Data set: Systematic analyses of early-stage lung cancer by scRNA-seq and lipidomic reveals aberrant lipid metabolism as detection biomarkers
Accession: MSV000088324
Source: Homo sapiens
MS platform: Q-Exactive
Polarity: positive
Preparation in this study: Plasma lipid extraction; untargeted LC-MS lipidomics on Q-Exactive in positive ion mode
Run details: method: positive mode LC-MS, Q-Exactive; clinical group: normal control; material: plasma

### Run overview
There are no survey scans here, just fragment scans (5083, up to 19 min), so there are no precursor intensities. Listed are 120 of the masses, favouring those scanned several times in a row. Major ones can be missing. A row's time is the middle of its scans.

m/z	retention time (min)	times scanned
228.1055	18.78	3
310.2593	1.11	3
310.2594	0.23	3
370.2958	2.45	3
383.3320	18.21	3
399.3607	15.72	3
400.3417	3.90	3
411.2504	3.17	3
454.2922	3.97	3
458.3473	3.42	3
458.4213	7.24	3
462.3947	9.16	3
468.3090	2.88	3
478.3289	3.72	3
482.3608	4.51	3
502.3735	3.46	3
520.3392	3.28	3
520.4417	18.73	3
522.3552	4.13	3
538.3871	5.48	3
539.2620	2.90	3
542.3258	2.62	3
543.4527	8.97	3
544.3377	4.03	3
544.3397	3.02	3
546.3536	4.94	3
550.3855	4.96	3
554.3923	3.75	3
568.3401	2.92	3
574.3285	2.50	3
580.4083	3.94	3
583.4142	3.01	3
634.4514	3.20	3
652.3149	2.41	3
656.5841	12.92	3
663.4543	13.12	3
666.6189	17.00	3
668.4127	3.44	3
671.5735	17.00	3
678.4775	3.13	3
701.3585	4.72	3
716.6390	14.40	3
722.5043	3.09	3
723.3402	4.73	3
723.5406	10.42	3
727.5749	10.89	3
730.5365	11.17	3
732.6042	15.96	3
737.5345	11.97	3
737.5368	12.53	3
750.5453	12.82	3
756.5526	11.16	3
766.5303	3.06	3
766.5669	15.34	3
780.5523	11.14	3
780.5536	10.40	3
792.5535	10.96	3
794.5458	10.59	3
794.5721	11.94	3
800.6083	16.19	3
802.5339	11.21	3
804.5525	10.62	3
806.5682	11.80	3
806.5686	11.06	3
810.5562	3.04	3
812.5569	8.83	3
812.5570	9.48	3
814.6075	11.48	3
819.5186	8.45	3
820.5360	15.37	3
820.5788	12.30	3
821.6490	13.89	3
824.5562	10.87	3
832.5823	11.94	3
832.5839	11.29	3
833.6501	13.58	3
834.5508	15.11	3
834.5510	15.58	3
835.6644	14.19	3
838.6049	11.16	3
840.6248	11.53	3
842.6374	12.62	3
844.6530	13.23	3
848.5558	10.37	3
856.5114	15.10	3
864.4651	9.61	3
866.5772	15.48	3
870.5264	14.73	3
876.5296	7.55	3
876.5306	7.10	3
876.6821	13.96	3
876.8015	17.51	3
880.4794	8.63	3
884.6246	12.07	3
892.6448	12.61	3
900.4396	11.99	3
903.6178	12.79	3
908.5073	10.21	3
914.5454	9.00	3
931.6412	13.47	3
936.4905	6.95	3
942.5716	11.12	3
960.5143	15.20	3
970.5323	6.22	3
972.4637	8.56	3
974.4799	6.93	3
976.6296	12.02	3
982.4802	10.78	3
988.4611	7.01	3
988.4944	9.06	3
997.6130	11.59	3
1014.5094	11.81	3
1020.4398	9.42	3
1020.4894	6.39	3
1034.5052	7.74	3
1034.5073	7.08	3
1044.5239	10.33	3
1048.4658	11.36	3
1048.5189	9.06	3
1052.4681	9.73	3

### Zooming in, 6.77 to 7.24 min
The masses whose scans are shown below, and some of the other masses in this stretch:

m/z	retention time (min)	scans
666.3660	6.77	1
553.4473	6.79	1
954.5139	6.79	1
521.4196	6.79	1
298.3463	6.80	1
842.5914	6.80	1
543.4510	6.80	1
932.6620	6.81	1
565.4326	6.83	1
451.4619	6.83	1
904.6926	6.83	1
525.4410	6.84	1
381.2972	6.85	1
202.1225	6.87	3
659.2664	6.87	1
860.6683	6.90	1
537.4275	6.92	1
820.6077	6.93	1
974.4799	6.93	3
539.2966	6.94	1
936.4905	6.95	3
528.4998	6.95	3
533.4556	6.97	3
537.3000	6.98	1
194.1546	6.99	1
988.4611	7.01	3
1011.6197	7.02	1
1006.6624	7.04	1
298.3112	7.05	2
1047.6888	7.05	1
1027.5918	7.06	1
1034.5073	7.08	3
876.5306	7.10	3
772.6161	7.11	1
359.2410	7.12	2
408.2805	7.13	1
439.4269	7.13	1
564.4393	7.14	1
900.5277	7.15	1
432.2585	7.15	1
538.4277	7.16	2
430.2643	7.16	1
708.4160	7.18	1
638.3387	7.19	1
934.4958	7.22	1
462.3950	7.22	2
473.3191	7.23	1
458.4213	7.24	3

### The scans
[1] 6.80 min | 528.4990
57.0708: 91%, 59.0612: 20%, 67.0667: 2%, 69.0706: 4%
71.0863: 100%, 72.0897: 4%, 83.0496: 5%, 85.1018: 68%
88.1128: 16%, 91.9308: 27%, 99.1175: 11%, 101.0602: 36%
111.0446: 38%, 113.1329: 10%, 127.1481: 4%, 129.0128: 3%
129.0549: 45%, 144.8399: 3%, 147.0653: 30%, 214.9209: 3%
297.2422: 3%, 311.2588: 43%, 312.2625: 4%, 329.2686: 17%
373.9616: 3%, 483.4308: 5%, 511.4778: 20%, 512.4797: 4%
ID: C32H66NO4+; most likely C32H62O4 as [M+NH4]+. No structure assigned. Class: Fatty Acyls.
Fragment ions: 57.0708 = C4H9+; 71.0863 = C5H11+; 83.0496 = C5H7O+; 85.1018 = C6H13+; 99.1175 = C7H15+; 101.0602 = C5H9O2+; 111.0446 = C6H7O2+; 113.1329 = C8H17+; 129.0549 = C6H9O3+; 147.0653 = C6H11O4+; 329.2686 = C19H37O4+; 511.4778 = C32H63O4+
Candidates for C32H62O4 [M+NH4]+, with the chance of each: 0.16 bis(11-methyldodecyl) hexanedioate, CC(C)CCCCCCCCCCOC(=O)CCCCC(=O)OCCCCCCCCCCC(C)C; 0.12 ditridecyl hexanedioate, CCCCCCCCCCCCCOC(=O)CCCCC(=O)OCCCCCCCCCCCCC; 0.72 none of these

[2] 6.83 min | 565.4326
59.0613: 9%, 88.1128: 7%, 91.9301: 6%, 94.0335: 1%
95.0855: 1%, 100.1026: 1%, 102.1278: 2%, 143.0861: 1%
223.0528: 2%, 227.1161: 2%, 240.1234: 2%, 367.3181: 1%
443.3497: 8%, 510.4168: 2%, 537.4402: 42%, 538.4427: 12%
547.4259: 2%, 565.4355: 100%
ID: Neutral losses: CO to 537.4402. Low-mass fragments fit 88.1128 C5H14N+, 59.0613 C2H7N2+. Candidate ion formulas, none certain: C31H57N4O5+, score 0.18.

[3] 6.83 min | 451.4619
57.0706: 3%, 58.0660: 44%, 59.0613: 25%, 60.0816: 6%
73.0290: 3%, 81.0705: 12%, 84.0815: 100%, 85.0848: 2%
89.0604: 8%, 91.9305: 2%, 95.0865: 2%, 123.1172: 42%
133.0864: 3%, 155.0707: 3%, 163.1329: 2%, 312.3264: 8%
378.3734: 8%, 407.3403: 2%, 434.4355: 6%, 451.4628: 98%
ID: C29H59N2O+; most likely C29H58N2O as [M+H]+. No structure assigned.
Fragment ions: 58.0660 = C3H8N+; 59.0613 = C2H7N2+; 60.0816 = C3H10N+; 81.0705 = C6H9+; 84.0815 = C5H10N+; 123.1172 = C9H15+; 312.3264 = C20H42NO+; 378.3734 = C25H48NO+; 434.4355 = C29H56NO+; 451.4628 = precursor
Candidates for C29H58N2O [M+H]+, with the chance of each: 0.19 CCCCCCCCCCCCCCCCCCCC(=O)NC1CC(C)(C)NC(C)(C)C1 (in silico); 0.81 none of these

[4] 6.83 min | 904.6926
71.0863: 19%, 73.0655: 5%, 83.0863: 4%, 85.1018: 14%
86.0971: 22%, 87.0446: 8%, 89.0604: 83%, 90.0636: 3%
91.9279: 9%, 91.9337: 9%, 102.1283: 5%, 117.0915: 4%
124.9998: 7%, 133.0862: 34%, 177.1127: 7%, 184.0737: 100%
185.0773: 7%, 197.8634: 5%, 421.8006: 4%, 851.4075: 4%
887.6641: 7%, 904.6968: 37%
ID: Low-mass fragments fit 102.1283 C6H16N+, 89.0604 C4H9O2+, 87.0446 C4H7O2+, 86.0971 C5H12N+, 85.1018 C6H13+, 71.0863 C5H11+.

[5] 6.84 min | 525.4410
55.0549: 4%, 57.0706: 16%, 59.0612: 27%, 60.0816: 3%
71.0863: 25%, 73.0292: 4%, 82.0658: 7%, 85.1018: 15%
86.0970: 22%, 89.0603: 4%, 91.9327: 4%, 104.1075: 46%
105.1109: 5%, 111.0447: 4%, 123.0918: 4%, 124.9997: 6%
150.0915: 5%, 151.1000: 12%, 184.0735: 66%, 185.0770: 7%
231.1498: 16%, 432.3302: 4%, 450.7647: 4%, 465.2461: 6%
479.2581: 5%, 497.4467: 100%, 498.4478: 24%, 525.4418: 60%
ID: Neutral losses: CO to 497.4467. Low-mass fragments fit 104.1075 C5H14NO+, 86.0970 C5H12N+, 85.1018 C6H13+, 82.0658 C5H8N+, 71.0863 C5H11+, 59.0612 C2H7N2+, 57.0706 C4H9+.

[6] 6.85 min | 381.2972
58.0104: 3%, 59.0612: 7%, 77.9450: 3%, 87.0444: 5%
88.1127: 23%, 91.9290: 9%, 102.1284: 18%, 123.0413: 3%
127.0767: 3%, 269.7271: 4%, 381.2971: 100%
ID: Composition C21H42NaO4+; not identified further. This ion alone may not settle the call.

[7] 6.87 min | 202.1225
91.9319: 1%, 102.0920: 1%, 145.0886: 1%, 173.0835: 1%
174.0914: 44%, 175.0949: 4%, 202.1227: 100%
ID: Tentatively 6-ethoxy-2,4-dimethylquinoline, CCOc1ccc2nc(C)cc(C)c2c1 (C13H15NO, [M+H]+).
Fragment ions: 174.0914 = C11H12NO+; 202.1227 = precursor
Candidates for C13H15NO [M+H]+, with the chance of each: 0.66 6-ethoxy-2,4-dimethylquinoline, CCOc1ccc2nc(C)cc(C)c2c1; 0.34 none of these

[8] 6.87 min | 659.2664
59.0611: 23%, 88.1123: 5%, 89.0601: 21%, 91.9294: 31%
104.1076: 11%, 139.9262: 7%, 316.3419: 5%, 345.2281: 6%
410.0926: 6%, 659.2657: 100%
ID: Ion formula probably C33H50KO7P2+. This ion alone may not settle the call.

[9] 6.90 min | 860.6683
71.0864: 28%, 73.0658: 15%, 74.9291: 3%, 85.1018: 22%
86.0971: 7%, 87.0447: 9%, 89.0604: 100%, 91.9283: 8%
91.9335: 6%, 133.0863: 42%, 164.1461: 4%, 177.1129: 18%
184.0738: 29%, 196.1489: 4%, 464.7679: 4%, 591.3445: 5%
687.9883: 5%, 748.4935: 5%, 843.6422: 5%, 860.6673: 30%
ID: Tentatively CCCCCCCCCCCCCCCCCCOCCOCCOCCOCCOCCOCCOCCOCCOCCOCCOCCOCCOCCO or a related isomer (C44H90O14, [M+NH4]+).
Fragment ions: 71.0864 = C5H11+; 73.0658 = C4H9O+; 85.1018 = C6H13+; 87.0447 = C4H7O2+; 89.0604 = C4H9O2+; 133.0863 = C6H13O3+; 177.1129 = C8H17O4+; 843.6422 = C44H91O14+; 860.6673 = precursor

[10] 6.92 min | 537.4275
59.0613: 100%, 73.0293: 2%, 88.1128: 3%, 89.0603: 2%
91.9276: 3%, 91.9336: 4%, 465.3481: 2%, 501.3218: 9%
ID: Low-mass fragments fit 59.0613 C2H7N2+. Candidate ion formulas, none certain: C31H57N2O5+, score 0.14.

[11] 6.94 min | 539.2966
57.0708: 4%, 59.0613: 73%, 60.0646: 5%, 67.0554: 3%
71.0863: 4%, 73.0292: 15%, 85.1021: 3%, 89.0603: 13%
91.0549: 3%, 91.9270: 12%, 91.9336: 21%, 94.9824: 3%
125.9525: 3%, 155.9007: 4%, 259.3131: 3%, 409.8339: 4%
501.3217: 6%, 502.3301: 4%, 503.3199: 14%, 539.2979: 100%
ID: Neutral losses: HCl to 503.3199. Low-mass fragments fit 89.0603 C4H9O2+, 73.0292 C3H5O2+, 71.0863 C5H11+, 59.0613 C2H7N2+, 57.0708 C4H9+.

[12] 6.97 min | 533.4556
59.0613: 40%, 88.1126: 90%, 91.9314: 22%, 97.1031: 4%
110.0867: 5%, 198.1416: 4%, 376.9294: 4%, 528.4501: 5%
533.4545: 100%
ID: Composition C32H62NaO4+; not identified further. This ion alone may not settle the call. Much of the strong signal is not assigned to this ion.

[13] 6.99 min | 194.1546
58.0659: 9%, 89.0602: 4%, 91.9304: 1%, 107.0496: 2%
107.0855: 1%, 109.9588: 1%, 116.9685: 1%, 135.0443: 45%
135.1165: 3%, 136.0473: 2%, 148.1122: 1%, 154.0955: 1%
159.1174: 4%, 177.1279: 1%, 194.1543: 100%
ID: Ion formula probably C12H20NO+. A better scan would help confirm this.

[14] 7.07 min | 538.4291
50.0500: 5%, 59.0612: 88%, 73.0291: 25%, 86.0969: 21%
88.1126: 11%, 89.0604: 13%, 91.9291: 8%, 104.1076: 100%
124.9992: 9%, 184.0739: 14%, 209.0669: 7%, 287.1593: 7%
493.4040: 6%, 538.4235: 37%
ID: Low-mass fragments fit 104.1076 C5H14NO+, 89.0604 C4H9O2+, 88.1126 C5H14N+, 86.0969 C5H12N+, 73.0291 C3H5O2+, 59.0612 C2H7N2+.

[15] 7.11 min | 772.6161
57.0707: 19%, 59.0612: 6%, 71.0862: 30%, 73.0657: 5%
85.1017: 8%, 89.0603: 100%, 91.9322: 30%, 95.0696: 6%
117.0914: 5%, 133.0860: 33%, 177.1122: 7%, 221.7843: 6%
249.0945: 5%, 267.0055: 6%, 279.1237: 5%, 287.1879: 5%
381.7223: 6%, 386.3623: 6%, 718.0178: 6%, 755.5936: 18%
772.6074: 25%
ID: Tentatively CCCCCCCCCCCCCCCCCCOCCOCCOCCOCCOCCOCCOCCOCCOCCOCCOCCO or a related isomer (C40H82O12, [M+NH4]+). Class: Organooxygen compounds.
Fragment ions: 57.0707 = C4H9+; 71.0862 = C5H11+; 73.0657 = C4H9O+; 85.1017 = C6H13+; 89.0603 = C4H9O2+; 117.0914 = C6H13O2+; 133.0860 = C6H13O3+; 177.1122 = C8H17O4+; 279.1237 = C15H19O5+; 287.1879 = C15H27O5+; 386.3623 = C23H48NO3+; 755.5936 = C40H83O12+

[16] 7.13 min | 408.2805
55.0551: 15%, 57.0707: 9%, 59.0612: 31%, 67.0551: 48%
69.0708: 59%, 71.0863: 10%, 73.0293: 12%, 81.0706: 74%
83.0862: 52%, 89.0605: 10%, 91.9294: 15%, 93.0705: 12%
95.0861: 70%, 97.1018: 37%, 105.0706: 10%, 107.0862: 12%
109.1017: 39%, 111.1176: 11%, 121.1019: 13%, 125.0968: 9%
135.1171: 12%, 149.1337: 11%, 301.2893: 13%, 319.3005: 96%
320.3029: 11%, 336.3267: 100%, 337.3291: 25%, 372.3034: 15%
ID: Neutral losses: HCl to 372.3034. Low-mass fragments fit 149.1337 C11H17+, 135.1171 C10H15+, 121.1019 C9H13+, 111.1176 C8H15+, 109.1017 C8H13+, 107.0862 C8H11+, 105.0706 C8H9+, 97.1018 C7H13+, 95.0861 C7H11+, 93.0705 C7H9+, 89.0605 C4H9O2+, 83.0862 C6H11+, 81.0706 C6H9+, 73.0293 C3H5O2+, 71.0863 C5H11+, 69.0708 C5H9+, 67.0551 C5H7+, 59.0612 C2H7N2+, 57.0707 C4H9+, 55.0551 C4H7+.

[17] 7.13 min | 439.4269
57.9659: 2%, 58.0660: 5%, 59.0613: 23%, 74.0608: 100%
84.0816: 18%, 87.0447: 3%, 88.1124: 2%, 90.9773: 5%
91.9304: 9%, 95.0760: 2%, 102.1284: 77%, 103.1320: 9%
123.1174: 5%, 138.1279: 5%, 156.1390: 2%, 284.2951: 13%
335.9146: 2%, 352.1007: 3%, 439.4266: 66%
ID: Tentatively CCCCCCCCCCCCCCCCCC(=O)NC1CC(C)(C)N(O)C(C)(C)C1 or a related isomer (C27H54N2O2, [M+H]+).
Fragment ions: 58.0660 = C3H8N+; 59.0613 = C2H7N2+; 74.0608 = C3H8NO+; 84.0816 = C5H10N+; 102.1284 = C6H16N+; 123.1174 = C9H15+; 138.1279 = C9H16N+; 284.2951 = C18H38NO+; 439.4266 = precursor

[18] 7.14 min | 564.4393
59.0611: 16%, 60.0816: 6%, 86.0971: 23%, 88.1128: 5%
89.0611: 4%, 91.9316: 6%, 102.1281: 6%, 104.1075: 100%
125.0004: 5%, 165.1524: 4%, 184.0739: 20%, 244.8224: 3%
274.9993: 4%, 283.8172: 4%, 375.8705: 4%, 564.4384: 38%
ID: C30H63NO6P+; most likely C30H62NO6P as [M+H]+. No structure assigned. Class: Glycerophospholipids.
Fragment ions: 60.0816 = C3H10N+; 86.0971 = C5H12N+; 88.1128 = C5H14N+; 102.1281 = C6H16N+; 104.1075 = C5H14NO+; 125.0004 = C2H6O4P+; 564.4384 = precursor

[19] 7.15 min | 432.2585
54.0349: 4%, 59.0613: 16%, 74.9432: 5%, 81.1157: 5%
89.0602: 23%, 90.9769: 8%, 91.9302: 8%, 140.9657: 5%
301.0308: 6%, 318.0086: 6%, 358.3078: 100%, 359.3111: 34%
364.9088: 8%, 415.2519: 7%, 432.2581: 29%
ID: Low-mass fragments fit 89.0602 C4H9O2+, 59.0613 C2H7N2+.

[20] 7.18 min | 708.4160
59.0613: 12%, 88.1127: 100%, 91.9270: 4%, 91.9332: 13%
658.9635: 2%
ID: Low-mass fragments fit 88.1127 C5H14N+, 59.0613 C2H7N2+.

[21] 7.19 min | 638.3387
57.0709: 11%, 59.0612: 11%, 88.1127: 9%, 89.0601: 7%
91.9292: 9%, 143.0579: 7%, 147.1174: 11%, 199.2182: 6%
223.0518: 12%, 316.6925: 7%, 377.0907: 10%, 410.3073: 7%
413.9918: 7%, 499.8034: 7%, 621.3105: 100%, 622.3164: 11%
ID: C33H54NO7P2+; most likely C33H50O7P2 as [M+NH4]+. No structure assigned. A better scan would help confirm this.
Fragment ions: 57.0709 = C4H9+; 147.1174 = C11H15+; 377.0907 = C15H23O7P2+; 621.3105 = C33H51O7P2+
Candidates for C33H50O7P2 [M+NH4]+, with the chance of each: 0.39 CC(C)(C)c1ccc(OP2OCC3(CO2)COP(=O)(Oc2ccc(C(C)(C)C)cc2C(C)(C)C)OC3)c(C(C)(C)C)c1; 0.61 none of these

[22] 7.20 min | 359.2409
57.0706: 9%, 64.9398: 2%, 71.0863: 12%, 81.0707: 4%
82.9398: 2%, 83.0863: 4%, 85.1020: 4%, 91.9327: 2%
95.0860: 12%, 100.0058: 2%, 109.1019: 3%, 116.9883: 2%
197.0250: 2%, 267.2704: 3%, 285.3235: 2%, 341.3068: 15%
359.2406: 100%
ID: C17H36NaO6+; most likely C17H36O6 as [M+Na]+. No structure assigned. Class: Organooxygen compounds. This ion alone may not settle the call.
Fragment ions: 57.0706 = C4H9+; 71.0863 = C5H11+; 81.0707 = C6H9+; 83.0863 = C6H11+; 85.1020 = C6H13+; 95.0860 = C7H11+; 109.1019 = C8H13+; 359.2406 = precursor

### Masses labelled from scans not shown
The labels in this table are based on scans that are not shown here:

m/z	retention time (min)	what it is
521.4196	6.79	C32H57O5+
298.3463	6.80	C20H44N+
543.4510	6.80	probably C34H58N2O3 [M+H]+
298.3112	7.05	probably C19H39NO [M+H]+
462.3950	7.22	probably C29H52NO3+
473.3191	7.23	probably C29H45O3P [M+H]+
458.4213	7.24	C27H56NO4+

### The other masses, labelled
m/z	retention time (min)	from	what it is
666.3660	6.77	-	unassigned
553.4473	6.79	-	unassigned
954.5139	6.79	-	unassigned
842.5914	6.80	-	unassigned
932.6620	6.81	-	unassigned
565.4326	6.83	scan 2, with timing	probably [M+Na]+ of the molecule that gives 543.4510 (C34H58N2O3)
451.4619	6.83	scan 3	probably C29H58N2O [M+H]+
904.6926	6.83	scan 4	unassigned
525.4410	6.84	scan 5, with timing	probably [M+H-H2O]+ of the molecule that gives 543.4510 (C34H58N2O3)
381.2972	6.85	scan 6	probably C21H42NaO4+
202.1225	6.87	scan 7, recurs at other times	tentatively 6-ethoxy-2,4-dimethylquinoline, C13H15NO [M+H]+ (perhaps background, or a peak's tail)
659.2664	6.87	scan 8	tentatively C33H50KO7P2+
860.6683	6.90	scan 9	tentatively CCCCCCCCCCCCCCCCCCOCCOCCOCCOCCOCCOCCOCCOCCOCCOCCOCCOCCOCCO or an isomer, C44H90O14 [M+NH4]+, usually a lab contaminant
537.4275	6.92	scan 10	unassigned
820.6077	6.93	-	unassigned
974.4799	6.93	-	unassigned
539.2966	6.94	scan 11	unassigned
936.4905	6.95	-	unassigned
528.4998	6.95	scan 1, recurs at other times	probably C32H62O4 [M+NH4]+ (perhaps background, or a peak's tail)
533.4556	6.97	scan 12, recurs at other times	probably C32H62NaO4+ (the spectrum may be mixed) (perhaps background, or a peak's tail)
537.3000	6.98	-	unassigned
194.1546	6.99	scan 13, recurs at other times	tentatively C12H20NO+ (perhaps background, or a peak's tail)
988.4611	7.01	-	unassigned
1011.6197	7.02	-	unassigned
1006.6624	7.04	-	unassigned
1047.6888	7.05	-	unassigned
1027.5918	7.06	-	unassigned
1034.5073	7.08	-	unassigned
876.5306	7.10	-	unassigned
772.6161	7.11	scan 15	tentatively CCCCCCCCCCCCCCCCCCOCCOCCOCCOCCOCCOCCOCCOCCOCCOCCOCCO or an isomer, C40H82O12 [M+NH4]+, usually a lab contaminant
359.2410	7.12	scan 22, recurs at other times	probably C17H36O6 [M+Na]+ (perhaps background, or a peak's tail)
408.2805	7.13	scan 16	unassigned
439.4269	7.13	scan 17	tentatively CCCCCCCCCCCCCCCCCC(=O)NC1CC(C)(C)N(O)C(C)(C)C1 or an isomer, C27H54N2O2 [M+H]+, usually a lab contaminant
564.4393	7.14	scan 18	probably C30H62NO6P [M+H]+
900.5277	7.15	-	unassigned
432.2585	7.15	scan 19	unassigned
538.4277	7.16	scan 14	unassigned
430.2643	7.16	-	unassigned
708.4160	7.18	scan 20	unassigned
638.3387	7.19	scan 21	probably C33H50O7P2 [M+NH4]+
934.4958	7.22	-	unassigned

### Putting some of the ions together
- At 6.80 min, 3 masses probably come from one molecule, C34H58N2O3: 543.4510 [M+H]+, 565.4326 [M+Na]+ and 525.4410 [M+H-H2O]+.